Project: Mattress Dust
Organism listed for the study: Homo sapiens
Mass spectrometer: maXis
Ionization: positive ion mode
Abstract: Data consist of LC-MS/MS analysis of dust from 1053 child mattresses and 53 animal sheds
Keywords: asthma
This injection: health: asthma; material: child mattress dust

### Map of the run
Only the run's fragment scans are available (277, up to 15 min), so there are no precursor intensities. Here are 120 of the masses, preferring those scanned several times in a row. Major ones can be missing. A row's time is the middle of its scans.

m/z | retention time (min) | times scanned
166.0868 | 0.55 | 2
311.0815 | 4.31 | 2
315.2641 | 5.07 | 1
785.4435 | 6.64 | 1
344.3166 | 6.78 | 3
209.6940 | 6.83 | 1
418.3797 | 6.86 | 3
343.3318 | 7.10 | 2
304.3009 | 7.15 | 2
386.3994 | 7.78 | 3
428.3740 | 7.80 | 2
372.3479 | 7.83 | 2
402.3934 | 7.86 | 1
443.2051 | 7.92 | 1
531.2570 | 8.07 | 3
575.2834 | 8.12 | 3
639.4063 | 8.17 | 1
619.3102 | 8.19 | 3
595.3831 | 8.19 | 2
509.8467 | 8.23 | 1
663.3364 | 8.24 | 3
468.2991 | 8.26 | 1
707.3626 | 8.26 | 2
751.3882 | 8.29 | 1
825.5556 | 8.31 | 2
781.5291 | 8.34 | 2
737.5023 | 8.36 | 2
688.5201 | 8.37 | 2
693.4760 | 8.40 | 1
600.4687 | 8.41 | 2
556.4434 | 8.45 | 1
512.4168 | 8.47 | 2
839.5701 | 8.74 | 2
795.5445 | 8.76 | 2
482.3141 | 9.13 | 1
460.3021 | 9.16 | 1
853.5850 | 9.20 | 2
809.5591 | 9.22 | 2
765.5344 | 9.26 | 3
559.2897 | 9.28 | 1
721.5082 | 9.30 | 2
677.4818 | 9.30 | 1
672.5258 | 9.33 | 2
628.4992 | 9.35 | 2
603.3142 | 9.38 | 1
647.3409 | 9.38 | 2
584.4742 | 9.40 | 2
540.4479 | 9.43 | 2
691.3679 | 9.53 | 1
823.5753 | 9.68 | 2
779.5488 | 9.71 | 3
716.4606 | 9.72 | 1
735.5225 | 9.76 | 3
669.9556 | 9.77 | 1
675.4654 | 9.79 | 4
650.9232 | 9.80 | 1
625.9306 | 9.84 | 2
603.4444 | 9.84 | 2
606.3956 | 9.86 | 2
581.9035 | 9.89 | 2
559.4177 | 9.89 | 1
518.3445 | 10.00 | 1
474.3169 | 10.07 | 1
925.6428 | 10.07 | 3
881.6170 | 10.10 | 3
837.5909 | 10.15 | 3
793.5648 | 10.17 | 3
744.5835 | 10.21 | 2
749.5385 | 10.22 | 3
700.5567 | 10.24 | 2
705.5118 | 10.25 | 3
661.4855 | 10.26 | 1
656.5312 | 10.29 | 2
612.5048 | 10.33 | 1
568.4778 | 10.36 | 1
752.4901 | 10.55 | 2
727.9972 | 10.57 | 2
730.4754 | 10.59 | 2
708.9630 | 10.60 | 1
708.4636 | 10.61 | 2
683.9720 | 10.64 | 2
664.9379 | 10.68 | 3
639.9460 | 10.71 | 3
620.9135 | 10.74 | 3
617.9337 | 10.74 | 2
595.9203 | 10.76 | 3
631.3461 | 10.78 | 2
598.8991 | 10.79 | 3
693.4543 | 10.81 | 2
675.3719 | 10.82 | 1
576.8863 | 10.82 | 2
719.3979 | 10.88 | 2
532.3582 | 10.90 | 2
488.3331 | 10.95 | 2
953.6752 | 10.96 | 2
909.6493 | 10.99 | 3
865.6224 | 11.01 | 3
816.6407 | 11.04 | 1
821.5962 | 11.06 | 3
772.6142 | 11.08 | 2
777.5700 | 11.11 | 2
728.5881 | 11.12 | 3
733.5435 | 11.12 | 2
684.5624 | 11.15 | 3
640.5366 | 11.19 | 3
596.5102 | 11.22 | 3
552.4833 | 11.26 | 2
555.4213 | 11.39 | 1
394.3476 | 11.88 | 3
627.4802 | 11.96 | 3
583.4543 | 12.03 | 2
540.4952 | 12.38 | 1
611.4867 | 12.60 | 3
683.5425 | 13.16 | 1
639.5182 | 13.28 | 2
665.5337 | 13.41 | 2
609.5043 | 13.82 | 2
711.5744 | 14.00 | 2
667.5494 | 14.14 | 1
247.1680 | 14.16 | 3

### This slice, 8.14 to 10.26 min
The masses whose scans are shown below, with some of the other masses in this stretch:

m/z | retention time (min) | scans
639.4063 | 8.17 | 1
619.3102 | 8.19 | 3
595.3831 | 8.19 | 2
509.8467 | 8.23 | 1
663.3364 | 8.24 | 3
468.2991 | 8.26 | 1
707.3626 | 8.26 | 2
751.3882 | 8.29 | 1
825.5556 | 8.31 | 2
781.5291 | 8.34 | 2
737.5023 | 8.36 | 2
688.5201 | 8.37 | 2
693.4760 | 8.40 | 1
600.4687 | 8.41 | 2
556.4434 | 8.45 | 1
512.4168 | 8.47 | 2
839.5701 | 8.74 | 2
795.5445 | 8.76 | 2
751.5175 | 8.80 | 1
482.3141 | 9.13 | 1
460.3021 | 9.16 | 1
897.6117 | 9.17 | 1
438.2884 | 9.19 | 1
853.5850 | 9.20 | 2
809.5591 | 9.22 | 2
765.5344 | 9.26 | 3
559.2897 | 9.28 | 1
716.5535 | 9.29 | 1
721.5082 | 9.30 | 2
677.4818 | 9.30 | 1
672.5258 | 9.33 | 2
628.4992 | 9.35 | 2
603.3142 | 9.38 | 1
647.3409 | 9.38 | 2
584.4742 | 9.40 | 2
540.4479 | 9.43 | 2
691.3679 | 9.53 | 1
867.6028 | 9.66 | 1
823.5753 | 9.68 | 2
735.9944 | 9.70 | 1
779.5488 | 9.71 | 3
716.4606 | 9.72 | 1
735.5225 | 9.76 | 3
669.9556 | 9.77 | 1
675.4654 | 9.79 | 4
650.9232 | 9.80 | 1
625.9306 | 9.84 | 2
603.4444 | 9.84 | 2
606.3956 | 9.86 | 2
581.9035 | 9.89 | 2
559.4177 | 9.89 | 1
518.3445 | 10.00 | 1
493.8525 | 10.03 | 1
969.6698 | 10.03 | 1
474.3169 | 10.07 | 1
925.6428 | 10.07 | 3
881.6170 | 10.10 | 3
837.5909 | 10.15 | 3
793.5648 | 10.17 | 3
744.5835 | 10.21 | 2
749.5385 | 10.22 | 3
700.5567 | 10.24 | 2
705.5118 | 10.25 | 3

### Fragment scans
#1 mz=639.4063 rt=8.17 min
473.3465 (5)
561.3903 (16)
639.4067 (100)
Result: Best ion formula, uncertain: C33H60NaO10+. A better scan would help confirm this.

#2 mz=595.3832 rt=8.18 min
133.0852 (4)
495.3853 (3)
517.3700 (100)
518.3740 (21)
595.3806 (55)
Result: Best ion formula, uncertain: C33H55O9+. A better scan would help confirm this.

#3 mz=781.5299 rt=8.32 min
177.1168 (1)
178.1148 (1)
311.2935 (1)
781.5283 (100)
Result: Best ion formula, uncertain: C38H78NaO14+. Another ion of the same compound would help confirm this.

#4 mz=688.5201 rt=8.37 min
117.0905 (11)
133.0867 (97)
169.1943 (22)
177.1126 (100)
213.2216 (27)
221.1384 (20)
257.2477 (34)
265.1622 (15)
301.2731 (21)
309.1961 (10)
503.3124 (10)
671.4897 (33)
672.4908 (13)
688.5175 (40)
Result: [M+NH4]+ of C34H70O12; a weak lead is CCCCCCCCCCCCOCCOCCOCCOCCOCCOCCOCCOCCOCCOCCOCCO or something close to it.
Fragment ions: 117.0905 C6H13O2+; 169.1943 C12H25+; 213.2216 C14H29O+; 221.1384 C10H21O5+; 257.2477 C16H33O2+; 265.1622 C12H25O6+; 301.2731 C18H37O3+; 671.4897 C34H71O12+ loss of NH3; 688.5175 C34H74NO12+ (precursor)

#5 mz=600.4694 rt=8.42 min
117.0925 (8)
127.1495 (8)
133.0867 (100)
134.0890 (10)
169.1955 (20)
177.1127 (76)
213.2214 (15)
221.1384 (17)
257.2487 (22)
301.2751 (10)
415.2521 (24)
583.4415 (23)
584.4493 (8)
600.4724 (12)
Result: Likely Polidocanol, CCCCCCCCCCCCOCCOCCOCCOCCOCCOCCOCCOCCOCCO or a close isomer (C30H62O10, [M+NH4]+). Class: Organooxygen compounds.
Fragment ions: 117.0925 C6H13O2+; 127.1495 C9H19+; 169.1955 C12H25+; 213.2214 C14H29O+; 221.1384 C10H21O5+; 257.2487 C16H33O2+; 301.2751 C18H37O3+; 415.2521 C18H39O10+; 583.4415 C30H63O10+ loss of NH3; 600.4724 C30H66NO10+ (precursor)

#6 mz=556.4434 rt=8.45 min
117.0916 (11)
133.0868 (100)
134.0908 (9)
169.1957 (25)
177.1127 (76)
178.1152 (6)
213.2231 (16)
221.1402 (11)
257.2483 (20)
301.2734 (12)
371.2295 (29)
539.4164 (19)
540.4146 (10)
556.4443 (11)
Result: [M+NH4]+ of C28H58O9; a weak lead is Octaethylene glycol monododecyl ether, CCCCCCCCCCCCOCCOCCOCCOCCOCCOCCOCCOCCO or something close to it. Class: Organooxygen compounds.
Fragment ions: 117.0916 C6H13O2+; 169.1957 C12H25+; 213.2231 C14H29O+; 221.1402 C10H21O5+; 257.2483 C16H33O2+; 301.2734 C18H37O3+; 371.2295 C16H35O9+; 539.4164 C28H59O9+ loss of NH3; 540.4146 C27H58NO9+ loss of CH4; 556.4443 C28H62NO9+ (precursor)

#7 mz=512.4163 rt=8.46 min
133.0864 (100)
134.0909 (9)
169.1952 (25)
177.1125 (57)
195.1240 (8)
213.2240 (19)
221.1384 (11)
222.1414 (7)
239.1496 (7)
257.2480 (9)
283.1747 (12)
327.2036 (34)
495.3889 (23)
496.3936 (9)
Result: [M+NH4]+ of C26H54O8; a weak lead is Dodecylheptaglycol, CCCCCCCCCCCCOCCOCCOCCOCCOCCOCCOCCO or something close to it. Class: Organooxygen compounds.
Fragment ions: 169.1952 C12H25+; 195.1240 C8H19O5+; 221.1384 C10H21O5+; 239.1496 C10H23O6+; 257.2480 C16H33O2+; 283.1747 C12H27O7+; 327.2036 C14H31O8+; 495.3889 C26H55O8+ loss of NH3

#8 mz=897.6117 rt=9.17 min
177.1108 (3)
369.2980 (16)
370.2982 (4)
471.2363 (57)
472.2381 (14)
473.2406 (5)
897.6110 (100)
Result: Best ion formula, uncertain: C44H90NaO16+. Another ion of the same compound would help confirm this.

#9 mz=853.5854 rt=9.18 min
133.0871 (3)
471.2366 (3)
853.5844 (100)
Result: The ion is C42H86NaO15+. Another ion of the same compound would help confirm this.

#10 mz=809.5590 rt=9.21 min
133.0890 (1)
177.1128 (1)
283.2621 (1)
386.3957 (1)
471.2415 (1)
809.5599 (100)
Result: C40H82NaO14+; most likely C40H82O14 as [M+Na]+. No structure assigned. Another ion of the same compound would help confirm this.
Fragment ions: 283.2621 C18H35O2+; 471.2415 C20H39O12+; 809.5599 C40H82NaO14+ (precursor)

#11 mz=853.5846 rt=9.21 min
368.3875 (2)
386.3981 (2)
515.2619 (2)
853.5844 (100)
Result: The ion is C42H86NaO15+. Another ion of the same compound would help confirm this.

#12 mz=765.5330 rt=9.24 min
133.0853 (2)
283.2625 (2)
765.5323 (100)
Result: Best ion formula, uncertain: C38H78NaO13+. Another ion of the same compound would help confirm this.
Fragment ions: 283.2625 C18H35O2+; 765.5323 C38H78NaO13+ (precursor)

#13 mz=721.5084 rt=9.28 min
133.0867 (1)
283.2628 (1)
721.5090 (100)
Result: C36H74NaO12+; most likely C36H74O12 as [M+Na]+. No structure assigned. Another ion of the same compound would help confirm this.
Fragment ions: 283.2628 C18H35O2+; 721.5090 C36H74NaO12+ (precursor)

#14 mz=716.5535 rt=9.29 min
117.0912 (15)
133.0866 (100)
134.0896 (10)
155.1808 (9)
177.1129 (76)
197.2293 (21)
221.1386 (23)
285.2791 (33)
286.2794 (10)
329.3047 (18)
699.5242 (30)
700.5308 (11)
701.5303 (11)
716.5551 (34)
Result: Elutes with scan 13, and the two masses fit one molecule, C36H74O12, as [M+Na]+ there and [M+NH4]+ here. The ion is then C36H78NO12+.
Chance of each structure for C36H74O12 [M+NH4]+: CCCCCCCCCCCCCCOCCOCCOCCOCCOCCOCCOCCOCCOCCOCCOCCO (0.43); other (0.57)
Fragment ions: 117.0912 C6H13O2+; 155.1808 C11H23+; 221.1386 C10H21O5+; 285.2791 C18H37O2+; 329.3047 C20H41O3+; 699.5242 C36H75O12+ loss of NH3; 716.5551 C36H78NO12+ (precursor)

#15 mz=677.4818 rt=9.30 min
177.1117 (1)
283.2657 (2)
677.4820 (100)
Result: [M+Na]+ of C34H70O11; a weak lead is CCCCCCCCCCCCCCOCCOCCOCCOCCOCCOCCOCCOCCOCCOCCO or something close to it. Class: Organooxygen compounds. Another ion of the same compound would help confirm this.
Fragment ions: 283.2657 C18H35O2+; 677.4820 C34H70NaO11+ (precursor)

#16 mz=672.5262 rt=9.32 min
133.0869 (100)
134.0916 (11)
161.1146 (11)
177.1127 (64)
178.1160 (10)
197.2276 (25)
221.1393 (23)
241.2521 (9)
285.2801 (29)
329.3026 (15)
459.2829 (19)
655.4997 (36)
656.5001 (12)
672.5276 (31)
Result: Elutes with scan 15, and the two masses fit one molecule, C34H70O11, as [M+Na]+ there and [M+NH4]+ here. [M+NH4]+ of C34H70O11; a weak lead is CCCCCCCCCCCCCCOCCOCCOCCOCCOCCOCCOCCOCCOCCOCCO or something close to it. Class: Organooxygen compounds.
Fragment ions: 197.2276 C14H29+; 221.1393 C10H21O5+; 241.2521 C16H33O+; 285.2801 C18H37O2+; 329.3026 C20H41O3+; 459.2829 C20H43O11+; 655.4997 C34H71O11+ loss of NH3; 672.5276 C34H74NO11+ (precursor)

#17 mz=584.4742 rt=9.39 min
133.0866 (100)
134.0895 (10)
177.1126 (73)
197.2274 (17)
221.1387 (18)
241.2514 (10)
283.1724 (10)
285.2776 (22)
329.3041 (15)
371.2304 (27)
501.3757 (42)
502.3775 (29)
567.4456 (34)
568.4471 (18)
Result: [M+NH4]+ of C30H62O9; a weak lead is CCCCCCCCCCCCCCOCCOCCOCCOCCOCCOCCOCCOCCO or something close to it. Class: Organooxygen compounds.
Fragment ions: 197.2274 C14H29+; 221.1387 C10H21O5+; 241.2514 C16H33O+; 285.2776 C18H37O2+; 371.2304 C16H35O9+; 567.4456 C30H63O9+ loss of NH3; 568.4471 C29H62NO9+ loss of CH4

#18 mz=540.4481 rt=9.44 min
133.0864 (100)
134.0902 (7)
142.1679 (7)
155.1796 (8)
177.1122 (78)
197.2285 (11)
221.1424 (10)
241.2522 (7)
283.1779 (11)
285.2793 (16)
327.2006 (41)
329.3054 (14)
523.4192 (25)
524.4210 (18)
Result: C28H62NO8+; most likely C28H58O8 as [M+NH4]+. No structure assigned. Class: Organooxygen compounds. A better scan would help confirm this.
Chance of each structure for C28H58O8 [M+NH4]+: CCCCCCCCCCCCCCOCCOCCOCCOCCOCCOCCOCCO (0.36); other (0.64)
Fragment ions: 155.1796 C11H23+; 197.2285 C14H29+; 241.2522 C16H33O+; 285.2793 C18H37O2+; 327.2006 C14H31O8+; 523.4192 C28H59O8+ loss of NH3; 524.4210 C27H58NO8+ loss of CH4

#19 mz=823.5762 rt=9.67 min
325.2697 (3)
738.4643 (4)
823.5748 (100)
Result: C41H84NaO14+; most likely C41H84O14 as [M+Na]+. No structure assigned. Class: Organooxygen compounds. Another ion of the same compound would help confirm this.

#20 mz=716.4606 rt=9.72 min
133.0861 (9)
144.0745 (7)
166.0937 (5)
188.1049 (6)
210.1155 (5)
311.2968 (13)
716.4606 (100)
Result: Best ion formula, uncertain: C34H70NO12S+. A better scan would help confirm this.
Fragment ions: 210.1155 C8H20NO3S+; 311.2968 C20H39O2+; 716.4606 C34H70NO12S+ (precursor)

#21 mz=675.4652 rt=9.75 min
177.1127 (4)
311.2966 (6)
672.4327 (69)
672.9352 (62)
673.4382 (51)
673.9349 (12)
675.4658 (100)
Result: Best ion formula, uncertain: C34H68NaO11+. Much of the strong signal is not assigned to this ion.

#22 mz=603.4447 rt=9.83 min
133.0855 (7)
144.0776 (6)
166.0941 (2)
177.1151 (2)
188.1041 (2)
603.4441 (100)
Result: C31H64NaO9+; most likely C31H64O9 as [M+Na]+. No structure assigned. A better scan would help confirm this.
Chance of each structure for C31H64O9 [M+Na]+: CCCCCCCCCCCCCOCCOCCOCCOCCOCCOCCOCCOCCOCC (0.12); CCCCCCCCCCCCCCCOCCOCCOCCOCCOCCOCCOCCOCCO (0.04); CCCCCCCCCCCCOCC(C)OCC(C)OCC(C)OCCOCCOCCOCCOCCO (0.03); other (0.81)

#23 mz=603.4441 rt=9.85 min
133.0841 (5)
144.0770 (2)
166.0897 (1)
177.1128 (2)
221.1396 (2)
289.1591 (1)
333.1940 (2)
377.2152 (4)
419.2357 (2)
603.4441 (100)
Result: C31H64NaO9+; most likely C31H64O9 as [M+Na]+. No structure assigned.
Chance of each structure for C31H64O9 [M+Na]+: CCCCCCCCCCCCCCCOCCOCCOCCOCCOCCOCCOCCOCCO (0.28); CCCCCCCCCCCCCOCCOCCOCCOCCOCCOCCOCCOCCOCC (0.16); CCCCCCCCCCCCOCC(C)OCC(C)OCC(C)OCCOCCOCCOCCOCCO (0.04); other (0.52)
Fragment ions: 377.2152 C16H34NaO8+; 603.4441 C31H64NaO9+ (precursor)

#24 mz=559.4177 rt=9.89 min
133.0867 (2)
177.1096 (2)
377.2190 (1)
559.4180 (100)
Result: Best ion formula, uncertain: C29H60NaO8+. Another ion of the same compound would help confirm this.

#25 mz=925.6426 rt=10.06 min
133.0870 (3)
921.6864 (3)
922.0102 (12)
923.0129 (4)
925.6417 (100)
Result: Best ion formula, uncertain: C46H94NaO16+. Another ion of the same compound would help confirm this.

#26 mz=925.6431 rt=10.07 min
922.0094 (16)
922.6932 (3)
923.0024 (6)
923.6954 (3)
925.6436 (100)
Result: Best ion formula, uncertain: C46H94NaO16+. Another ion of the same compound would help confirm this.

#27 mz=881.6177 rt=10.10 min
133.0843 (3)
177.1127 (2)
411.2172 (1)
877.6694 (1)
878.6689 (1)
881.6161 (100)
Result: [M+Na]+ of C44H90O15; a weak lead is CCCCCCCCCCCCCCCCOCCOCCOCCOCCOCCOCCOCCOCCOCCOCCOCCOCCOCCOCCO or something close to it. Another ion of the same compound would help confirm this.

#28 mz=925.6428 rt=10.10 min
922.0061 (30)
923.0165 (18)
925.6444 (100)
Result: Best ion formula, uncertain: C46H94NaO16+. Another ion of the same compound would help confirm this.

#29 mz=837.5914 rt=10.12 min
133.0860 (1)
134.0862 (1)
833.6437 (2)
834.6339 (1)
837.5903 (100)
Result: Best ion formula, uncertain: C42H86NaO14+. Another ion of the same compound would help confirm this.

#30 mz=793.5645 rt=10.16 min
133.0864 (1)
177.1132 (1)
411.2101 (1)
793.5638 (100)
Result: [M+Na]+ of C40H82O13; a weak lead is CCCCCCCCCCCCCCCCOCCOCCOCCOCCOCCOCCOCCOCCOCCOCCOCCOCCO or something close to it. Another ion of the same compound would help confirm this.

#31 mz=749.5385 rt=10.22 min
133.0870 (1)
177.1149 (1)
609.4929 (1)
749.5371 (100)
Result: The ion is C38H78NaO12+. Another ion of the same compound would help confirm this.
Fragment ions: 609.4929 C33H69O9+; 749.5371 C38H78NaO12+ (precursor)

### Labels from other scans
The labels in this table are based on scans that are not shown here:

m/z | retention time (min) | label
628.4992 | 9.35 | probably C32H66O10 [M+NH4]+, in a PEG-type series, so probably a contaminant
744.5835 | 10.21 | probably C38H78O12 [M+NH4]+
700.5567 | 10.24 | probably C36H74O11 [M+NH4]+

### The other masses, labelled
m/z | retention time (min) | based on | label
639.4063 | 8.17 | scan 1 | tentatively C33H60NaO10+
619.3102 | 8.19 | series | probably a PEG-type polymer or detergent, one of a series 44.026 Da apart in neutral mass
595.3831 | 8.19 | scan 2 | tentatively C33H55O9+
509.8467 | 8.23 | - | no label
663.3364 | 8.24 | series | probably a PEG-type polymer or detergent, one of a series 44.026 Da apart in neutral mass
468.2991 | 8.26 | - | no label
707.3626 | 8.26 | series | probably a PEG-type polymer or detergent, one of a series 44.026 Da apart in neutral mass
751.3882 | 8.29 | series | probably a PEG-type polymer or detergent, one of a series 44.026 Da apart in neutral mass
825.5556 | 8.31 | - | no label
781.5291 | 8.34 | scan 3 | tentatively C38H78NaO14+
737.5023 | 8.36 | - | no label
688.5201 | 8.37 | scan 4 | tentatively CCCCCCCCCCCCOCCOCCOCCOCCOCCOCCOCCOCCOCCOCCOCCO or an isomer, C34H70O12 [M+NH4]+, usually a lab contaminant
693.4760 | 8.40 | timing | probably [M+Na]+ of the molecule that gives 688.5201 (C34H70O12), usually a lab contaminant
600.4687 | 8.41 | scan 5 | likely Polidocanol or an isomer, C30H62O10 [M+NH4]+, usually a lab contaminant
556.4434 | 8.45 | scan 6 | tentatively Octaethylene glycol monododecyl ether or an isomer, C28H58O9 [M+NH4]+, usually a lab contaminant
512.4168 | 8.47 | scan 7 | tentatively Dodecylheptaglycol or an isomer, C26H54O8 [M+NH4]+, usually a lab contaminant
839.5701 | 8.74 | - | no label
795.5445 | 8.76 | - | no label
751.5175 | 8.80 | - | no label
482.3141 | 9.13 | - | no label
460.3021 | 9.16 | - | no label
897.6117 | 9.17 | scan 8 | tentatively C44H90NaO16+
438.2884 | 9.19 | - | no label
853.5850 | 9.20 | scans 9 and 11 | probably C42H86NaO15+
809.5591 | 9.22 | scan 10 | probably C40H82O14 [M+Na]+
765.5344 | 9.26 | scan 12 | tentatively C38H78NaO13+
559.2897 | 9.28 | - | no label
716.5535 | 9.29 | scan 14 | probably C36H74O12 [M+NH4]+, in a PEG-type series, so probably a contaminant
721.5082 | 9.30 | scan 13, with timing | probably [M+Na]+ of the molecule that gives 716.5535 (C36H74O12), in a PEG-type series, so probably a contaminant
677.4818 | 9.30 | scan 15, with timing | probably [M+Na]+ of the molecule that gives 672.5258 (C34H70O11), usually a lab contaminant
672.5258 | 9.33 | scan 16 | tentatively CCCCCCCCCCCCCCOCCOCCOCCOCCOCCOCCOCCOCCOCCOCCO or an isomer, C34H70O11 [M+NH4]+, usually a lab contaminant
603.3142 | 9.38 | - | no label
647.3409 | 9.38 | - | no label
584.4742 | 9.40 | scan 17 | tentatively CCCCCCCCCCCCCCOCCOCCOCCOCCOCCOCCOCCOCCO or an isomer, C30H62O9 [M+NH4]+, usually a lab contaminant
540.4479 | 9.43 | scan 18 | probably C28H58O8 [M+NH4]+, in a PEG-type series, so probably a contaminant
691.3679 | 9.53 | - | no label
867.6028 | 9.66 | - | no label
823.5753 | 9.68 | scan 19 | probably C41H84O14 [M+Na]+
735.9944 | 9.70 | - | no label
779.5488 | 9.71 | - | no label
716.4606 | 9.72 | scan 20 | tentatively C34H70NO12S+
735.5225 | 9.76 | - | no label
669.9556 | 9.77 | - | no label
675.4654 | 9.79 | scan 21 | tentatively C34H68NaO11+ (the spectrum may be mixed)
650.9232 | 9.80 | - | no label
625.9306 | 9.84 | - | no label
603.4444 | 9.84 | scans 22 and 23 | probably C31H64O9 [M+Na]+
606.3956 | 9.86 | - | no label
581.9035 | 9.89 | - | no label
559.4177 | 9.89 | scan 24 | tentatively C29H60NaO8+
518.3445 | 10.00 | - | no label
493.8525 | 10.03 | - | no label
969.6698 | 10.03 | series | probably a PEG-type polymer or detergent, one of a series 44.026 Da apart in neutral mass
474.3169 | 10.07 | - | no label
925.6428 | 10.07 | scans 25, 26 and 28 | tentatively C46H94NaO16+, in a PEG-type series, so probably a contaminant
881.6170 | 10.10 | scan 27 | tentatively CCCCCCCCCCCCCCCCOCCOCCOCCOCCOCCOCCOCCOCCOCCOCCOCCOCCOCCOCCO or an isomer, C44H90O15 [M+Na]+, usually a lab contaminant
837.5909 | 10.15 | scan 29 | tentatively C42H86NaO14+, in a PEG-type series, so probably a contaminant
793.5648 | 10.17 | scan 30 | tentatively CCCCCCCCCCCCCCCCOCCOCCOCCOCCOCCOCCOCCOCCOCCOCCOCCOCCO or an isomer, C40H82O13 [M+Na]+, usually a lab contaminant
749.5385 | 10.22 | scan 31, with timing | probably [M+Na]+ of the molecule that gives 744.5835 (C38H78O12)
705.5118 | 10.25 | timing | probably [M+Na]+ of the molecule that gives 700.5567 (C36H74O11)

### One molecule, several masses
- At 8.37 min, 2 masses probably come from one molecule, tentatively CCCCCCCCCCCCOCCOCCOCCOCCOCCOCCOCCOCCOCCOCCOCCO or an isomer (C34H70O12), usually a lab contaminant: 688.5201 [M+NH4]+ and 693.4760 [M+Na]+.
- At 9.29 min, 2 masses probably come from one molecule, C36H74O12, in a PEG-type series, so probably a contaminant: 716.5535 [M+NH4]+ and 721.5082 [M+Na]+.
- At 9.33 min, 2 masses probably come from one molecule, tentatively CCCCCCCCCCCCCCOCCOCCOCCOCCOCCOCCOCCOCCOCCOCCO or an isomer (C34H70O11), usually a lab contaminant: 672.5258 [M+NH4]+ and 677.4818 [M+Na]+.
- At 10.21 min, 2 masses probably come from one molecule, C38H78O12: 744.5835 [M+NH4]+ and 749.5385 [M+Na]+.
- At 10.24 min, 2 masses probably come from one molecule, C36H74O11: 700.5567 [M+NH4]+ and 705.5118 [M+Na]+.